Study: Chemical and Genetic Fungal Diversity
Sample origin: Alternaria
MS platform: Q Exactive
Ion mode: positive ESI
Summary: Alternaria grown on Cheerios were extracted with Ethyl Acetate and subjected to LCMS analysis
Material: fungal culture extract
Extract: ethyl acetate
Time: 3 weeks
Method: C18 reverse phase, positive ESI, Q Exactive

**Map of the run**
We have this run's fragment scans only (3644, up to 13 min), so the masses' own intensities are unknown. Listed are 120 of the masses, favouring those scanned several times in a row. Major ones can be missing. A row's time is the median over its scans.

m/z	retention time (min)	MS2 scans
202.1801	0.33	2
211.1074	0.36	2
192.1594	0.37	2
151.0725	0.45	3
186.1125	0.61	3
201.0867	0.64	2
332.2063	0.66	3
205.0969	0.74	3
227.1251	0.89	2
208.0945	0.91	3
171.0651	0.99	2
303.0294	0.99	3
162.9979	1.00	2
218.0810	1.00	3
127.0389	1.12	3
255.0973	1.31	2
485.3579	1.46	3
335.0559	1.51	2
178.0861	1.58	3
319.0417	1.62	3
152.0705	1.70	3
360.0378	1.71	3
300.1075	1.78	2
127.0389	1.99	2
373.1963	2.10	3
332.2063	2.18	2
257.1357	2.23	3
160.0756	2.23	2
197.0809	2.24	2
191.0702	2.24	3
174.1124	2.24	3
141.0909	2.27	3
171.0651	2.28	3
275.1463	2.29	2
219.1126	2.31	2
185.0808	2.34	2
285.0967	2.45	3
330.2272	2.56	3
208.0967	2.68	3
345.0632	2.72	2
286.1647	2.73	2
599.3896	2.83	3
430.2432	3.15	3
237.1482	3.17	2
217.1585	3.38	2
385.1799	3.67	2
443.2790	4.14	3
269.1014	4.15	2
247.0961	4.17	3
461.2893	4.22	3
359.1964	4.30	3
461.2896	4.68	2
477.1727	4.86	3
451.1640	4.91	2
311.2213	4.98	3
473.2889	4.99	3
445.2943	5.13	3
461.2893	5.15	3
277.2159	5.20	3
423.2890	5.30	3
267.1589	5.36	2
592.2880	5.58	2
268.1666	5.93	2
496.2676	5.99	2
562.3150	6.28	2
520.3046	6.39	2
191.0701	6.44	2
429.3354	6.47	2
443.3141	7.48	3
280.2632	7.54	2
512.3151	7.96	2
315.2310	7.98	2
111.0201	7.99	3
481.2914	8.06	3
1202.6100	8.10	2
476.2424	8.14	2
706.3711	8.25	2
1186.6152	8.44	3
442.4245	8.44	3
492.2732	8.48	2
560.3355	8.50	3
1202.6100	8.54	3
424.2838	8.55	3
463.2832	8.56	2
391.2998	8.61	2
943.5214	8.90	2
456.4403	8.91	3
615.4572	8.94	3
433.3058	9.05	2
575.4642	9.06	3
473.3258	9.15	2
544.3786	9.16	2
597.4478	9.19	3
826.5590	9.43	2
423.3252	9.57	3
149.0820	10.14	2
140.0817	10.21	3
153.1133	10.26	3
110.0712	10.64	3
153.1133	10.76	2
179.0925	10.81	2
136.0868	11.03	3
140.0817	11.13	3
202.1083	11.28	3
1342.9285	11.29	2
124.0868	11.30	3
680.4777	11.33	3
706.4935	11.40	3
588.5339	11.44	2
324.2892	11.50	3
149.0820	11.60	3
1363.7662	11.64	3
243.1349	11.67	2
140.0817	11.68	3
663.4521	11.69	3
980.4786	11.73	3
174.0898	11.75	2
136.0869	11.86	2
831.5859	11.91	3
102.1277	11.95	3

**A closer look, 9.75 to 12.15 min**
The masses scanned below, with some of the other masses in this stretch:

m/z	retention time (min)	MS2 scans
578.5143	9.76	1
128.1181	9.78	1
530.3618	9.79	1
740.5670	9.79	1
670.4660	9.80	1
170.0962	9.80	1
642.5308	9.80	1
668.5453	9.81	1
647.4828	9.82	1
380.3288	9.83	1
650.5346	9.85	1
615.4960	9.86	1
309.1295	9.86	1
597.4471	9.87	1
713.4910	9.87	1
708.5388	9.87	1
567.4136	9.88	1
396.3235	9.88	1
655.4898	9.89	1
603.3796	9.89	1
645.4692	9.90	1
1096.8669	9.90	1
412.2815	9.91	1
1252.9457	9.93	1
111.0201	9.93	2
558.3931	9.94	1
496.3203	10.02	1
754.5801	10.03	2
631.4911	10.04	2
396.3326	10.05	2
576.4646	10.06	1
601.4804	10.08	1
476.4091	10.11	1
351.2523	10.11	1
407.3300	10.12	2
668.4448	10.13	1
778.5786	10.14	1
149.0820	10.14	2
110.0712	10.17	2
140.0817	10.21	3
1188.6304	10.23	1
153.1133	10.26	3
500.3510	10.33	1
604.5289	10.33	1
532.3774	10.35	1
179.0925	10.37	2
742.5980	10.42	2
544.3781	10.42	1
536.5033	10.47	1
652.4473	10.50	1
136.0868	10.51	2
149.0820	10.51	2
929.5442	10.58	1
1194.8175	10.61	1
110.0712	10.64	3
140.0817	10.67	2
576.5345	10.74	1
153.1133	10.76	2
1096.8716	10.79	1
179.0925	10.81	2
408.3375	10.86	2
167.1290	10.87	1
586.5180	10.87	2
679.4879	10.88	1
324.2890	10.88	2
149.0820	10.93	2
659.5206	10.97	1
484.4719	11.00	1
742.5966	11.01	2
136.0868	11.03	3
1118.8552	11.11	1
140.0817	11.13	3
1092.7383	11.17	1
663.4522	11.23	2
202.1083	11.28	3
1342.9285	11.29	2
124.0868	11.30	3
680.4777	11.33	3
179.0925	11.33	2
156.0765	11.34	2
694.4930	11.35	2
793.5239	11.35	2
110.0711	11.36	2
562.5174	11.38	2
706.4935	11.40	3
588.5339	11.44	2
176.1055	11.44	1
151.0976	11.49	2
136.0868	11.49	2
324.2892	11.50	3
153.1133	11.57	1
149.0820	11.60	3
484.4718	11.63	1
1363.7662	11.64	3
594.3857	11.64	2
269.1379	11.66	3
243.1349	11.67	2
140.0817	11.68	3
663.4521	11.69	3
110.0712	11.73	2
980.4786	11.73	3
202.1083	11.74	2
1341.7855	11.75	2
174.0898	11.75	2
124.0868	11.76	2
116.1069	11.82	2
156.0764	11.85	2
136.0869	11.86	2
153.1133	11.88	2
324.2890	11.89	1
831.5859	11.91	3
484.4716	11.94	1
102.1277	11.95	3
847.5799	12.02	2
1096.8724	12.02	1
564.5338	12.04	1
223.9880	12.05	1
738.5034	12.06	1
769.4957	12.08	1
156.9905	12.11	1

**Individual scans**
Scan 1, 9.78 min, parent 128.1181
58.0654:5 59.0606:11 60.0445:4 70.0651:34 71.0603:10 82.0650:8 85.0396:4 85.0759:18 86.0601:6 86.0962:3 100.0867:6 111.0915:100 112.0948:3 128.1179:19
Ion formula C6H14N3+; adduct and structure open. Estimated probability 1.00.
Peaks:
- m/z 58.0654 C3H8N+ (C3H6N2 lost)
- m/z 59.0606 C2H7N2+ (C4H7N lost)
- m/z 70.0651 C4H8N+ (C2H6N2 lost)
- m/z 71.0603 C3H7N2+ (C3H7N lost)
- m/z 82.0650 C5H8N+ (CH6N2 lost)
- m/z 85.0759 C4H9N2+ (C2H5N lost)
- m/z 100.0867 C4H10N3+ (C2H4 lost)
- m/z 111.0915 C6H11N2+ (NH3 lost)
- m/z 128.1179 precursor
Chance of each structure for C6H13N3 [M+H]+:
- 2-(2-methyl-4,5-dihydroimidazol-1-yl)ethanamine, CC1=NCCN1CCN: 10%
- other: 90%

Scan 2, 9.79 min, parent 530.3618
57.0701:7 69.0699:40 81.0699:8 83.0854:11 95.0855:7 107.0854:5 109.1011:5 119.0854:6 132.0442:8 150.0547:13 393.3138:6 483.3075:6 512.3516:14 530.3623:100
Level 4: C35H48NO3+.
Peaks:
- m/z 57.0701 C4H9+
- m/z 69.0699 C5H9+
- m/z 81.0699 C6H9+
- m/z 83.0854 C6H11+
- m/z 95.0855 C7H11+
- m/z 107.0854 C8H11+
- m/z 109.1011 C8H13+
- m/z 119.0854 C9H11+
- m/z 132.0442 C8H6NO+
- m/z 150.0547 C8H8NO2+
- m/z 393.3138 C28H41O+
- m/z 512.3516 C35H46NO2+ (H2O lost)
- m/z 530.3623 precursor

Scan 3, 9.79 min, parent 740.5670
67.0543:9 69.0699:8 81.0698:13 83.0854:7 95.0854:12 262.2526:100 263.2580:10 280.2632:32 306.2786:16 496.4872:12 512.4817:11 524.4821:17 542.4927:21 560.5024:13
Probably HexCer 36:3;O3, C42H77NO9, as [M+H]+. Estimated probability 0.83.
Peaks:
- m/z 67.0543 C5H7+
- m/z 69.0699 C5H9+
- m/z 81.0698 C6H9+
- m/z 83.0854 C6H11+
- m/z 95.0854 C7H11+
- m/z 262.2526 C18H32N+
- m/z 280.2632 C18H34NO+
- m/z 306.2786 C20H36NO+
- m/z 496.4872 C35H62N+
- m/z 512.4817 C35H62NO+
- m/z 542.4927 C36H64NO2+
- m/z 560.5024 C36H66NO3+

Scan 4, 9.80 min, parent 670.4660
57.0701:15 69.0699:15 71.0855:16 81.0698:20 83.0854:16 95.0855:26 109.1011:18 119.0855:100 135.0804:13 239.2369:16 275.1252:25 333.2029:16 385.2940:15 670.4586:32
Likely formula C40H60O7 ([M+NH4]+, ion C40H64NO7+). This scan alone may not settle the call. Estimated probability 0.71.
Peaks:
- m/z 57.0701 C4H9+
- m/z 69.0699 C5H9+
- m/z 71.0855 C5H11+
- m/z 81.0698 C6H9+
- m/z 83.0854 C6H11+
- m/z 95.0855 C7H11+
- m/z 109.1011 C8H13+
- m/z 119.0855 C9H11+
- m/z 135.0804 C9H11O+
- m/z 239.2369 C16H31O+
- m/z 385.2940 C22H41O5+

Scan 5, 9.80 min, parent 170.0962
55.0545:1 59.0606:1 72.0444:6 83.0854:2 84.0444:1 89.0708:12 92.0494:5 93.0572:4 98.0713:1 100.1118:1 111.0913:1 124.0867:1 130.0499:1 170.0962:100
Ion formula C12H12N+; adduct and structure open.

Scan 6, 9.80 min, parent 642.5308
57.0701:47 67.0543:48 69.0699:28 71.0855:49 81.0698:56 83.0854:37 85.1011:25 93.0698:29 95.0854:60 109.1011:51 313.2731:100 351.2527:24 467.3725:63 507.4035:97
Tentative composition C37H72NO7+. Estimated probability 0.69.
Peaks:
- m/z 57.0701 C4H9+
- m/z 67.0543 C5H7+
- m/z 69.0699 C5H9+
- m/z 71.0855 C5H11+
- m/z 81.0698 C6H9+
- m/z 83.0854 C6H11+
- m/z 85.1011 C6H13+
- m/z 93.0698 C7H9+
- m/z 95.0854 C7H11+
- m/z 109.1011 C8H13+
- m/z 313.2731 C19H37O3+
- m/z 351.2527 C21H35O4+
- m/z 467.3725 C28H51O5+

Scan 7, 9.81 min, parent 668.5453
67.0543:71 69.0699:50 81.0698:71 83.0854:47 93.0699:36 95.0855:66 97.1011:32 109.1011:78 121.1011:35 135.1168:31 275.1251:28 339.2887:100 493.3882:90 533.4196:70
Tentative composition C39H74NO7+.
Peaks:
- m/z 67.0543 C5H7+
- m/z 69.0699 C5H9+
- m/z 81.0698 C6H9+
- m/z 83.0854 C6H11+
- m/z 93.0699 C7H9+
- m/z 95.0855 C7H11+
- m/z 97.1011 C7H13+
- m/z 109.1011 C8H13+
- m/z 135.1168 C10H15+
- m/z 339.2887 C21H39O3+
- m/z 493.3882 C30H53O5+

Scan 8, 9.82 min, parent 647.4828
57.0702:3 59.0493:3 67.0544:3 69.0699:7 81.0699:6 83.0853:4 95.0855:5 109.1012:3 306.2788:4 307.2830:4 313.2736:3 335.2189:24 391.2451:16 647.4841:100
Tentative composition C37H68NaO7+.
Peaks:
- m/z 57.0702 C4H9+
- m/z 59.0493 C3H7O+
- m/z 67.0544 C5H7+
- m/z 69.0699 C5H9+
- m/z 81.0699 C6H9+
- m/z 83.0853 C6H11+
- m/z 95.0855 C7H11+
- m/z 109.1012 C8H13+
- m/z 313.2736 C19H37O3+
- m/z 335.2189 C18H32NaO4+
- m/z 391.2451 C21H36NaO5+
- m/z 647.4841 precursor

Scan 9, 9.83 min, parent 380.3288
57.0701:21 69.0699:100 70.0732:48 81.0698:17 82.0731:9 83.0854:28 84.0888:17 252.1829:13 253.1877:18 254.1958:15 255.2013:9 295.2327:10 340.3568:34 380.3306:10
By mass alone: 83.0854 C6H11+, 81.0698 C6H9+, 69.0699 C5H9+, 57.0701 C4H9+.

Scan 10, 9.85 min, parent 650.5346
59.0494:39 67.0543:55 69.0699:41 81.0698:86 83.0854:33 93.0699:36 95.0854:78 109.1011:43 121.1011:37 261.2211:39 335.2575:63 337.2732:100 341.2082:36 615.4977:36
Tentative composition C39H72NO6+.
Peaks:
- m/z 59.0494 C3H7O+
- m/z 67.0543 C5H7+
- m/z 69.0699 C5H9+
- m/z 81.0698 C6H9+
- m/z 83.0854 C6H11+
- m/z 93.0699 C7H9+
- m/z 95.0854 C7H11+
- m/z 109.1011 C8H13+
- m/z 261.2211 C18H29O+
- m/z 335.2575 C21H35O3+
- m/z 337.2732 C21H37O3+
- m/z 615.4977 C39H67O5+ (H2O + NH3 lost)

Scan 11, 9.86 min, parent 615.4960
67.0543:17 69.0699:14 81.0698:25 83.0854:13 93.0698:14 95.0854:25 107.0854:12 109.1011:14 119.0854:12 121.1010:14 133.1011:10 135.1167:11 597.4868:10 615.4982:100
Ion formula C39H67O5+; adduct and structure open. Estimated probability 0.99.
Peaks:
- m/z 67.0543 C5H7+
- m/z 69.0699 C5H9+
- m/z 81.0698 C6H9+
- m/z 83.0854 C6H11+
- m/z 93.0698 C7H9+
- m/z 95.0854 C7H11+
- m/z 107.0854 C8H11+
- m/z 109.1011 C8H13+
- m/z 119.0854 C9H11+
- m/z 133.1011 C10H13+
- m/z 135.1167 C10H15+
- m/z 597.4868 C39H65O4+ (H2O lost)
- m/z 615.4982 precursor

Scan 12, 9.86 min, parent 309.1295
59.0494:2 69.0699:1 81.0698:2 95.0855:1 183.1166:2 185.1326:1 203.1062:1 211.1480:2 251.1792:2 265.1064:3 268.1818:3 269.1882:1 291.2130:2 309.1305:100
Tentative composition C14H22NaO6+. This scan alone may not settle the call.

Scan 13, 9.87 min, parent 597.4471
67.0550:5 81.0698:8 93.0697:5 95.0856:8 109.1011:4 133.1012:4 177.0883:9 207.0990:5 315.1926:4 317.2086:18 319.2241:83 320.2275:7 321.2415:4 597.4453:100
Tentative composition C36H62NaO5+. This scan alone may not settle the call. Estimated probability 0.68.
Peaks:
- m/z 67.0550 C5H7+
- m/z 81.0698 C6H9+
- m/z 93.0697 C7H9+
- m/z 95.0856 C7H11+
- m/z 109.1011 C8H13+
- m/z 133.1012 C10H13+
- m/z 177.0883 C9H14NaO2+
- m/z 207.0990 C10H16NaO3+
- m/z 315.1926 C18H28NaO3+
- m/z 317.2086 C18H30NaO3+
- m/z 319.2241 C18H32NaO3+
- m/z 321.2415 C20H33O3+
- m/z 597.4453 precursor

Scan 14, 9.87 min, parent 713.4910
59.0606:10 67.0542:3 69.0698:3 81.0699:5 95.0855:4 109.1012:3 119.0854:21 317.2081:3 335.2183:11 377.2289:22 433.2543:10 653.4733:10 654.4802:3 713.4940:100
By mass alone: 119.0854 C9H11+, 109.1012 C8H13+, 95.0855 C7H11+, 81.0699 C6H9+, 69.0698 C5H9+, 67.0542 C5H7+, 59.0606 C2H7N2+.

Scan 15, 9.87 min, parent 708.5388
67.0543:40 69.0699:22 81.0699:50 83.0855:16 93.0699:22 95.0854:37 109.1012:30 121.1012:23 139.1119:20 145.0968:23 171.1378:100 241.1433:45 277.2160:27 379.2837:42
Tentative composition C41H74NO8+. Estimated probability 0.65.
Peaks:
- m/z 67.0543 C5H7+
- m/z 69.0699 C5H9+
- m/z 81.0699 C6H9+
- m/z 83.0855 C6H11+
- m/z 93.0699 C7H9+
- m/z 95.0854 C7H11+
- m/z 109.1012 C8H13+
- m/z 139.1119 C9H15O+
- m/z 171.1378 C10H19O2+
- m/z 241.1433 C13H21O4+
- m/z 277.2160 C18H29O2+
- m/z 379.2837 C23H39O4+

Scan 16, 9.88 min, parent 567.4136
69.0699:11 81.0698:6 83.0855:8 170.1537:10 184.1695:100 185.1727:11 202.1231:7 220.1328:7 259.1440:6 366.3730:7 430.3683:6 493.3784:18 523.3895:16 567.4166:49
By mass alone: 170.1537 C10H20NO+, 83.0855 C6H11+, 81.0698 C6H9+, 69.0699 C5H9+.

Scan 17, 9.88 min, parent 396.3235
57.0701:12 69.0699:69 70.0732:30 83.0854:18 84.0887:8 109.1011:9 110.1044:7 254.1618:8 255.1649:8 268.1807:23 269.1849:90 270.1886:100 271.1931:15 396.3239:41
By mass alone: 109.1011 C8H13+, 83.0854 C6H11+, 69.0699 C5H9+, 57.0701 C4H9+.

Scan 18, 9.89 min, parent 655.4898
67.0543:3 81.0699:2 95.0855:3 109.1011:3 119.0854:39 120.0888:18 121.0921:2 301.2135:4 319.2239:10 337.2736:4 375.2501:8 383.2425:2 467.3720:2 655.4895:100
Tentative composition C39H68NaO6+.
Peaks:
- m/z 67.0543 C5H7+
- m/z 81.0699 C6H9+
- m/z 95.0855 C7H11+
- m/z 109.1011 C8H13+
- m/z 119.0854 C9H11+
- m/z 301.2135 C18H30NaO2+
- m/z 319.2239 C18H32NaO3+
- m/z 337.2736 C21H37O3+
- m/z 375.2501 C21H36NaO4+
- m/z 383.2425 C21H35O6+
- m/z 467.3720 C28H51O5+
- m/z 655.4895 precursor

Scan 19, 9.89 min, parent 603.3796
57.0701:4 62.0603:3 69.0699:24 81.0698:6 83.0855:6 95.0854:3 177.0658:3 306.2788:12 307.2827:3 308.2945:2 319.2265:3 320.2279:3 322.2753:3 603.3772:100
By mass alone: 95.0854 C7H11+, 83.0855 C6H11+, 81.0698 C6H9+, 69.0699 C5H9+, 62.0603 C2H8NO+, 57.0701 C4H9+.

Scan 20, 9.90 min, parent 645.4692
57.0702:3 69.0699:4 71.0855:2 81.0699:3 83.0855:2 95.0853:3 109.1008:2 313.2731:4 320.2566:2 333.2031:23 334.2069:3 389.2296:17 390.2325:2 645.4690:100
Tentative composition C37H66NaO7+. Estimated probability 0.68.
Peaks:
- m/z 57.0702 C4H9+
- m/z 69.0699 C5H9+
- m/z 71.0855 C5H11+
- m/z 81.0699 C6H9+
- m/z 83.0855 C6H11+
- m/z 95.0853 C7H11+
- m/z 109.1008 C8H13+
- m/z 313.2731 C19H37O3+
- m/z 333.2031 C18H30NaO4+
- m/z 389.2296 C21H34NaO5+
- m/z 645.4690 precursor

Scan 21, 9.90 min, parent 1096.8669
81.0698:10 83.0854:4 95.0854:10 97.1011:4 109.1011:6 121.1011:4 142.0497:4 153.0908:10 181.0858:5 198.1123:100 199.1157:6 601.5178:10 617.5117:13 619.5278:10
By mass alone: 109.1011 C8H13+, 95.0854 C7H11+, 81.0698 C6H9+.

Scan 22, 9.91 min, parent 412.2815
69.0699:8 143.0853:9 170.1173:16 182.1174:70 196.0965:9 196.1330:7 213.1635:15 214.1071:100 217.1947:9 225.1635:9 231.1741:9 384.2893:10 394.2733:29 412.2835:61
The ion is best explained as C19H43NO6P+.
Peaks:
- m/z 69.0699 C5H9+
- m/z 143.0853 C11H11+
- m/z 170.1173 C9H16NO2+
- m/z 182.1174 C10H16NO2+
- m/z 196.0965 C10H14NO3+
- m/z 196.1330 C11H18NO2+
- m/z 213.1635 C16H21+
- m/z 217.1947 C16H25+
- m/z 225.1635 C17H21+
- m/z 231.1741 C16H23O+
- m/z 412.2835 precursor

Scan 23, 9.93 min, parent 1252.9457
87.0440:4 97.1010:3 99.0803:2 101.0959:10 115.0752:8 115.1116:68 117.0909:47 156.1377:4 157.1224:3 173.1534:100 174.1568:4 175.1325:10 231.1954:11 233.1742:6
By mass alone: 173.1534 C10H21O2+, 117.0909 C6H13O2+, 115.1116 C7H15O+, 115.0752 C6H11O2+, 101.0959 C6H13O+.

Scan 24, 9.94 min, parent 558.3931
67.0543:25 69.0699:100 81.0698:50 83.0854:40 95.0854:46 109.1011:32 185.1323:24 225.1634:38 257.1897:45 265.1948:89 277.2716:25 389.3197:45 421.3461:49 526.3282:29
Tentative formulas, best first: C37H52NO3+ 0.70. If C37H52NO3+: assigned ions: 421.3461 C30H45O+, 389.3197 C29H41+, 265.1948 C20H25+, 257.1897 C18H25O+, 225.1634 C17H21+, 185.1323 C14H17+, 109.1011 C8H13+, 95.0854 C7H11+, 83.0854 C6H11+, 81.0698 C6H9+, 69.0699 C5H9+, 67.0543 C5H7+.

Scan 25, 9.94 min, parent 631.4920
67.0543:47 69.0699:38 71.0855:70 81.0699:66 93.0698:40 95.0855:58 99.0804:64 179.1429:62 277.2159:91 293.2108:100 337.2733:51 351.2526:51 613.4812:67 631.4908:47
Ion formula C39H67O6+; adduct and structure open. Estimated probability 0.97.
Peaks:
- m/z 67.0543 C5H7+
- m/z 69.0699 C5H9+
- m/z 71.0855 C5H11+
- m/z 81.0699 C6H9+
- m/z 93.0698 C7H9+
- m/z 95.0855 C7H11+
- m/z 99.0804 C6H11O+
- m/z 179.1429 C12H19O+
- m/z 277.2159 C18H29O2+
- m/z 293.2108 C18H29O3+
- m/z 337.2733 C21H37O3+
- m/z 351.2526 C21H35O4+
- m/z 613.4812 C39H65O5+ (H2O lost)
- m/z 631.4908 precursor

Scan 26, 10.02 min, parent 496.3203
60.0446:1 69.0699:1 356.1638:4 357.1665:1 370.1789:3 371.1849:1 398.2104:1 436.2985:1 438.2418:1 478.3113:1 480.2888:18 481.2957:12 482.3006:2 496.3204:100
Formula only (level 4): ion C34H42NO2+; adduct uncertain.
Peaks:
- m/z 69.0699 C5H9+
- m/z 356.1638 C24H22NO2+
- m/z 370.1789 C25H24NO2+
- m/z 398.2104 C27H28NO2+ (C7H14 lost)
- m/z 438.2418 C30H32NO2+ (C4H10 lost)
- m/z 478.3113 C34H40NO+ (H2O lost)
- m/z 480.2888 C33H38NO2+ (CH4 lost)
- m/z 481.2957 C33H39NO2+•
- m/z 496.3204 precursor

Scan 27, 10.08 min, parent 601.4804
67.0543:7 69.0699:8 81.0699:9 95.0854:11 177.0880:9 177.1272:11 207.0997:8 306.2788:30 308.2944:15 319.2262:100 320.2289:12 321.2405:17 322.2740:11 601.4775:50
By mass alone: 95.0854 C7H11+, 81.0699 C6H9+, 69.0699 C5H9+, 67.0543 C5H7+.

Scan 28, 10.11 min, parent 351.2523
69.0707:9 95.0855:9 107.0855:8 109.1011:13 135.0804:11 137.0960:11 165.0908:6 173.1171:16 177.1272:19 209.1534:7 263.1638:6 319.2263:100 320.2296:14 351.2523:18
Likely formula C21H34O4 ([M+H]+, ion C21H35O4+). Estimated probability 0.81.
Peaks:
- m/z 69.0707 C5H9+
- m/z 95.0855 C7H11+
- m/z 107.0855 C8H11+
- m/z 109.1011 C8H13+
- m/z 135.0804 C9H11O+
- m/z 137.0960 C9H13O+
- m/z 165.0908 C10H13O2+
- m/z 173.1171 C9H17O3+
- m/z 177.1272 C12H17O+
- m/z 209.1534 C13H21O2+
- m/z 263.1638 C16H23O3+ (C5H12O lost)
- m/z 319.2263 C20H31O3+ (CH4O lost)
- m/z 351.2523 precursor

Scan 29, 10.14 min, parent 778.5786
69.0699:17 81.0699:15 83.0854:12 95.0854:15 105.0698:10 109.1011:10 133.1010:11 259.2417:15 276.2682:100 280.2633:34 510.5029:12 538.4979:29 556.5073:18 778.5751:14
Probably HexCer 37:2;O3, C43H81NO9, as [M+Na]+. This ion alone may not settle the call. Estimated probability 0.75.
Peaks:
- m/z 69.0699 C5H9+
- m/z 81.0699 C6H9+
- m/z 83.0854 C6H11+
- m/z 95.0854 C7H11+
- m/z 105.0698 C8H9+
- m/z 109.1011 C8H13+
- m/z 133.1010 C10H13+
- m/z 259.2417 C19H31+
- m/z 276.2682 C19H34N+
- m/z 280.2633 C18H34NO+
- m/z 510.5029 C36H64N+
- m/z 778.5751 precursor

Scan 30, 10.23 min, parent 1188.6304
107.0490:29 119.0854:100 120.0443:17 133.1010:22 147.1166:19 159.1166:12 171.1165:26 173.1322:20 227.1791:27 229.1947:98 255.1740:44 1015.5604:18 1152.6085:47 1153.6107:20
Losses from the precursor: 2 H2O to 1152.6085. By mass alone: 173.1322 C13H17+, 171.1165 C13H15+, 159.1166 C12H15+, 147.1166 C11H15+, 133.1010 C10H13+, 119.0854 C9H11+, 107.0490 C7H7O+.

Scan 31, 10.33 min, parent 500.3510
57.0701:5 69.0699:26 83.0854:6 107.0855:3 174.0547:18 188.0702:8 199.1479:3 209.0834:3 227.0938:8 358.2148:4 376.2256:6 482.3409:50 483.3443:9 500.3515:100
Formula only (level 4): ion C34H46NO2+; adduct uncertain.
Peaks:
- m/z 57.0701 C4H9+
- m/z 69.0699 C5H9+
- m/z 83.0854 C6H11+
- m/z 107.0855 C8H11+
- m/z 174.0547 C10H8NO2+
- m/z 188.0702 C11H10NO2+
- m/z 199.1479 C15H19+
- m/z 227.0938 C14H13NO2+•
- m/z 376.2256 C25H30NO2+
- m/z 482.3409 C34H44NO+ (H2O lost)
- m/z 500.3515 precursor

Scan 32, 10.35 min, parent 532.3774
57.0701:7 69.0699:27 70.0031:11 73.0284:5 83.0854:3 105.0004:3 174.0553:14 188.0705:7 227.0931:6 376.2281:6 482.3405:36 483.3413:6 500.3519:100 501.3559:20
Losses from the precursor: CH4O to 500.3519. By mass alone: 73.0284 C3H5O2+, 69.0699 C5H9+, 57.0701 C4H9+. Tentative formulas, best first: C35H50NO3+ 0.35.

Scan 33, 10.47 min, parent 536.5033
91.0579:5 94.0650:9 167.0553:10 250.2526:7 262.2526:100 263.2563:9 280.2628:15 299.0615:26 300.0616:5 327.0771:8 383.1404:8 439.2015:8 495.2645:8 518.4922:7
Likely formula C34H65NO3 ([M+H]+, ion C34H66NO3+). Estimated probability 0.95.
Peaks:
- m/z 94.0650 C6H8N+
- m/z 250.2526 C17H32N+
- m/z 262.2526 C18H32N+
- m/z 280.2628 C18H34NO+
- m/z 518.4922 C34H64NO2+ (H2O lost)

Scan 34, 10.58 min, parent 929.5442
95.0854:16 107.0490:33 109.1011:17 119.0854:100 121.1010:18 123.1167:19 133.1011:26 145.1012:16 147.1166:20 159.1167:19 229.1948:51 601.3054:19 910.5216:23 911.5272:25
By mass alone: 159.1167 C12H15+, 147.1166 C11H15+, 145.1012 C11H13+, 133.1011 C10H13+, 123.1167 C9H15+, 119.0854 C9H11+, 109.1011 C8H13+, 107.0490 C7H7O+, 95.0854 C7H11+.

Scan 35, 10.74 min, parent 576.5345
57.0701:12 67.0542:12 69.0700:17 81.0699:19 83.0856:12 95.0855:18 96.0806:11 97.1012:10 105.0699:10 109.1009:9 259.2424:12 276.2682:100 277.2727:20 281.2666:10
Lipid Cer 37:3;O2 (C37H69NO3, [M+H]+); chains and positions are not fixed. Estimated probability 0.94.
Peaks:
- m/z 57.0701 C4H9+
- m/z 67.0542 C5H7+
- m/z 69.0700 C5H9+
- m/z 81.0699 C6H9+
- m/z 83.0856 C6H11+
- m/z 95.0855 C7H11+
- m/z 96.0806 C6H10N+
- m/z 97.1012 C7H13+
- m/z 105.0699 C8H9+
- m/z 109.1009 C8H13+
- m/z 259.2424 C19H31+
- m/z 276.2682 C19H34N+

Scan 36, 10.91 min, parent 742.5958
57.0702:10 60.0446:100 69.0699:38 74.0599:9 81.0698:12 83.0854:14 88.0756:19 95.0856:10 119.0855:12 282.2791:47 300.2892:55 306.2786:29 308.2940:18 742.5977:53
Precursor ion composition C46H80NO6+; no structure assigned.
Peaks:
- m/z 57.0702 C4H9+
- m/z 60.0446 C2H6NO+
- m/z 69.0699 C5H9+
- m/z 74.0599 C3H8NO+
- m/z 81.0698 C6H9+
- m/z 83.0854 C6H11+
- m/z 88.0756 C4H10NO+
- m/z 95.0856 C7H11+
- m/z 119.0855 C9H11+
- m/z 282.2791 C18H36NO+
- m/z 300.2892 C18H38NO2+
- m/z 306.2786 C20H36NO+
- m/z 308.2940 C20H38NO+
- m/z 742.5977 precursor

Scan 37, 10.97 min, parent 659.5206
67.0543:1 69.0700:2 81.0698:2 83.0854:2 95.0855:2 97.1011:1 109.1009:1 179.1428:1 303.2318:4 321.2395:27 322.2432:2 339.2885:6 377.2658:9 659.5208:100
Likely formula C39H72O6 ([M+Na]+, ion C39H72NaO6+). Estimated probability 0.85.
Peaks:
- m/z 67.0543 C5H7+
- m/z 69.0700 C5H9+
- m/z 81.0698 C6H9+
- m/z 83.0854 C6H11+
- m/z 95.0855 C7H11+
- m/z 97.1011 C7H13+
- m/z 109.1009 C8H13+
- m/z 179.1428 C12H19O+
- m/z 303.2318 C20H31O2+
- m/z 321.2395 C18H34NaO3+
- m/z 339.2885 C21H39O3+
- m/z 377.2658 C21H38NaO4+
- m/z 659.5208 precursor
Chance of each structure for C39H72O6 [M+Na]+:
- CCCCCCC(O)CC=CCCCCCCCC(=O)OCCCOC(=O)CCCCCCCC=CCC(O)CCCCCC: 11%
- CCCCCCCCC1OC1CCCCCCCC(=O)OCC(C)OC(=O)CCCCCCCC1OC1CCCCCCCC: 5%
- other: 84%

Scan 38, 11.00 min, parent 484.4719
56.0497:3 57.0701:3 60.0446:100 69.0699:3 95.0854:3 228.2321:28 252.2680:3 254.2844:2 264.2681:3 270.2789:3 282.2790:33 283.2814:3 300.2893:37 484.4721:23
Lipid Cer 30:0;O2 (C30H61NO3, [M+H]+); chains and positions are not fixed. Estimated probability 0.92.
Peaks:
- m/z 60.0446 C2H6NO+
- m/z 228.2321 C14H30NO+
- m/z 282.2790 C18H36NO+
- m/z 300.2893 C18H38NO2+
- m/z 484.4721 precursor

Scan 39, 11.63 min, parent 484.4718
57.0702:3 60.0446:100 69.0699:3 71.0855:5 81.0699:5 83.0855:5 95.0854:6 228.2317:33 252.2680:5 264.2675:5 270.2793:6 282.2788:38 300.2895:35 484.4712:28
Lipid Cer 30:0;O2 (C30H61NO3, [M+H]+); chains and positions are not fixed. Estimated probability 0.92.
Peaks:
- m/z 60.0446 C2H6NO+
- m/z 71.0855 C5H11+
- m/z 81.0699 C6H9+
- m/z 83.0855 C6H11+
- m/z 95.0854 C7H11+
- m/z 228.2317 C14H30NO+
- m/z 252.2680 C17H34N+
- m/z 264.2675 C18H34N+
- m/z 270.2793 C17H36NO+
- m/z 282.2788 C18H36NO+
- m/z 300.2895 C18H38NO2+
- m/z 484.4712 precursor

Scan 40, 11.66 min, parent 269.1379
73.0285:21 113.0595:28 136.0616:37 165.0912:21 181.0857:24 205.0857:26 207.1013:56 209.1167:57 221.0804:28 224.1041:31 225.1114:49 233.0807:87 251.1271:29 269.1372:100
Likely formula C14H20O5 ([M+H]+, ion C14H21O5+). Estimated probability 0.91.
Peaks:
- m/z 73.0285 C3H5O2+
- m/z 113.0595 C6H9O2+
- m/z 165.0912 C10H13O2+
- m/z 181.0857 C10H13O3+ (C4H8O2 lost)
- m/z 205.0857 C12H13O3+
- m/z 207.1013 C12H15O3+ (C2H6O2 lost)
- m/z 209.1167 C12H17O3+ (C2H4O2 lost)
- m/z 221.0804 C12H13O4+
- m/z 224.1041 C12H16O4+•
- m/z 225.1114 C12H17O4+ (C2H4O lost)
- m/z 251.1271 C14H19O4+ (H2O lost)
- m/z 269.1372 precursor
Chance of each structure for C14H20O5 [M+H]+:
- COc1cc(C(C)=CC(C)(O)C(C)O)oc(=O)c1C: 10%
- Chenopodolan A, COC1=C(C)OC2OC(C)=CC(C(C)(O)C(C)O)=C12: 5%
- other: 85%

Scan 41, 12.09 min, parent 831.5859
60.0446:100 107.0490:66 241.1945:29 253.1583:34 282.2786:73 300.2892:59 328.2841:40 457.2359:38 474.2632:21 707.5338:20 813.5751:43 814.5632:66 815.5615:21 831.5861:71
Losses from the precursor: H2O to 813.5751. By mass alone: 107.0490 C7H7O+, 60.0446 C2H6NO+.

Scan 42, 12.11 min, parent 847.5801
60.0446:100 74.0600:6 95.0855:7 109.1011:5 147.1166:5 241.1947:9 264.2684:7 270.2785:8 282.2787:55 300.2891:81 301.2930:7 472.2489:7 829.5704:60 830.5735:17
Losses from the precursor: H2O to 829.5704. By mass alone: 147.1166 C11H15+, 109.1011 C8H13+, 95.0855 C7H11+, 74.0600 C3H8NO+, 60.0446 C2H6NO+.

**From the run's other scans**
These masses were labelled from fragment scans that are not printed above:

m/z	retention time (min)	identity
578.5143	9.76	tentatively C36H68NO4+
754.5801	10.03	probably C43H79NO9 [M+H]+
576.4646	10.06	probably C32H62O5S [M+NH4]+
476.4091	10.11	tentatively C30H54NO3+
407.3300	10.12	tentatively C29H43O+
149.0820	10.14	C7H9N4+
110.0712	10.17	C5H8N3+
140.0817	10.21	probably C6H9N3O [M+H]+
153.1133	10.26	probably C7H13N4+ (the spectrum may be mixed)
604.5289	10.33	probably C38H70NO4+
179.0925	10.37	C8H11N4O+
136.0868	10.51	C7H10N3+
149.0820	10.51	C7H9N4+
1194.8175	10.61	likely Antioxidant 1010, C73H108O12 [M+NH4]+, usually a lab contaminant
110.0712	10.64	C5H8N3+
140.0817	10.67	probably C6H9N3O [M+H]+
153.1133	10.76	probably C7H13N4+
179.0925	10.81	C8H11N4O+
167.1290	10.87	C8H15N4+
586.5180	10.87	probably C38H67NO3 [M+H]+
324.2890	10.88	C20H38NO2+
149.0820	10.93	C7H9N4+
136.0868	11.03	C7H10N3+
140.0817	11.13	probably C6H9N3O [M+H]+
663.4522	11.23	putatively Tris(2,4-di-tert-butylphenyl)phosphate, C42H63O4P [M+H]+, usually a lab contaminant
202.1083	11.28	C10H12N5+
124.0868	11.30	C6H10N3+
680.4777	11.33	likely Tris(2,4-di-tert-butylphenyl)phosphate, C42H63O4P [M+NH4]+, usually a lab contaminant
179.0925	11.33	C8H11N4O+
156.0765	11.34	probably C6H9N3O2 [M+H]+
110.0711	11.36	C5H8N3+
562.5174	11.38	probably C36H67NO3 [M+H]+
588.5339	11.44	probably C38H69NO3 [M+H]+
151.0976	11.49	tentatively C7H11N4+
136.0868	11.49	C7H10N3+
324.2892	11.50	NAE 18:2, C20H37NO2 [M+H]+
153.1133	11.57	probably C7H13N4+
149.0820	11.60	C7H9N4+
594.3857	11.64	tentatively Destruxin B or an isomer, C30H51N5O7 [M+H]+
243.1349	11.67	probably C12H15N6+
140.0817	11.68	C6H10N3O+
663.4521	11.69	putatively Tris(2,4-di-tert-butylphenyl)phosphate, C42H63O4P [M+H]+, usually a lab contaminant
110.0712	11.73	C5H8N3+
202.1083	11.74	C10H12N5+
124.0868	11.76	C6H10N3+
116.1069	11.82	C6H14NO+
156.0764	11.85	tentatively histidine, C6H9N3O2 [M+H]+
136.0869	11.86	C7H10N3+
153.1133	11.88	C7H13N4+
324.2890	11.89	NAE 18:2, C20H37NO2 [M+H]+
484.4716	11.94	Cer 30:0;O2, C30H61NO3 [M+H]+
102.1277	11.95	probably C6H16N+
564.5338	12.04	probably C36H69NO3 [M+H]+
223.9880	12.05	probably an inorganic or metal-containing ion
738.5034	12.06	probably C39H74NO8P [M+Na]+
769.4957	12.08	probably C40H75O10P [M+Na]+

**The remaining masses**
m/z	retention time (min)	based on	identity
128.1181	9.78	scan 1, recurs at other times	C6H14N3+ (perhaps background, or a peak's tail)
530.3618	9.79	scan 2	C35H48NO3+
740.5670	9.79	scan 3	likely HexCer 36:3;O3, C42H77NO9 [M+H]+
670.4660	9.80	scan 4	probably C40H60O7 [M+NH4]+
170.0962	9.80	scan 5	probably C12H12N+
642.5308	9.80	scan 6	tentatively C37H72NO7+
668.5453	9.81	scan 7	tentatively C39H74NO7+
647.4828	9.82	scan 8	tentatively C37H68NaO7+
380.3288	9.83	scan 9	unknown
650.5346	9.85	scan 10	tentatively C39H72NO6+
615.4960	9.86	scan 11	C39H67O5+
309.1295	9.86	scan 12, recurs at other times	tentatively C14H22NaO6+ (perhaps background, or a peak's tail)
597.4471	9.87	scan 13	tentatively C36H62NaO5+
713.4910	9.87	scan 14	unknown
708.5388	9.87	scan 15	tentatively C41H74NO8+
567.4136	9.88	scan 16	unknown
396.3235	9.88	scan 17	unknown
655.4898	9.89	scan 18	tentatively C39H68NaO6+
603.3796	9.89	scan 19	unknown
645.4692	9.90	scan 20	tentatively C37H66NaO7+
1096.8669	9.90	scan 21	unknown
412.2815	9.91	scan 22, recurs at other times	C19H43NO6P+ (perhaps background, or a peak's tail)
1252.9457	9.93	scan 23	unknown
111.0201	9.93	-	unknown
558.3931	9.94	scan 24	unknown
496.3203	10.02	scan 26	C34H42NO2+
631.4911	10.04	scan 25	C39H67O6+
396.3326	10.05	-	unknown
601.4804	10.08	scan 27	unknown
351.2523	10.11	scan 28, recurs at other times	probably C21H34O4 [M+H]+ (perhaps background, or a peak's tail)
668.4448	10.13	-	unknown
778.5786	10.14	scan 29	likely HexCer 37:2;O3, C43H81NO9 [M+Na]+
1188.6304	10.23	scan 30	unknown
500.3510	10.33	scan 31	C34H46NO2+
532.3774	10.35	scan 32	unknown
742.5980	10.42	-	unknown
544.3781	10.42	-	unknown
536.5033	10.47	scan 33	probably C34H65NO3 [M+H]+
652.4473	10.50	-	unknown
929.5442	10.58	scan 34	unknown
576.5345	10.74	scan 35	Cer 37:3;O2, C37H69NO3 [M+H]+
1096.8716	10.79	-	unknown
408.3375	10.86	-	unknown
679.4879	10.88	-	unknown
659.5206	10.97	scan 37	probably C39H72O6 [M+Na]+
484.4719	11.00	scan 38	Cer 30:0;O2, C30H61NO3 [M+H]+
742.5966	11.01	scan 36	C46H80NO6+
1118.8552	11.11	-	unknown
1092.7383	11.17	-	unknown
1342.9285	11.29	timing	probably [2M+NH4]+ of the molecule that gives 663.4522 (putatively Tris(2,4-di-tert-butylphenyl)phosphate), usually a lab contaminant
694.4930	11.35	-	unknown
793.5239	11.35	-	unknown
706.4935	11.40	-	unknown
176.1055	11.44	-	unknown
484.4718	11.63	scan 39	Cer 30:0;O2, C30H61NO3 [M+H]+
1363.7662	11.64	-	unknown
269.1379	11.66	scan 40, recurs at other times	probably C14H20O5 [M+H]+ (perhaps background, or a peak's tail)
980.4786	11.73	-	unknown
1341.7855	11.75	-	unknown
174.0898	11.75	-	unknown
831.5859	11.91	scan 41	unknown
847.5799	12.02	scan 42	unknown
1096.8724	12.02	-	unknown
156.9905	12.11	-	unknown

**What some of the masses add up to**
- At 11.23 min, 2 masses probably come from one molecule, putatively Tris(2,4-di-tert-butylphenyl)phosphate (C42H63O4P), usually a lab contaminant: 663.4522 [M+H]+ and 1342.9285 [2M+NH4]+.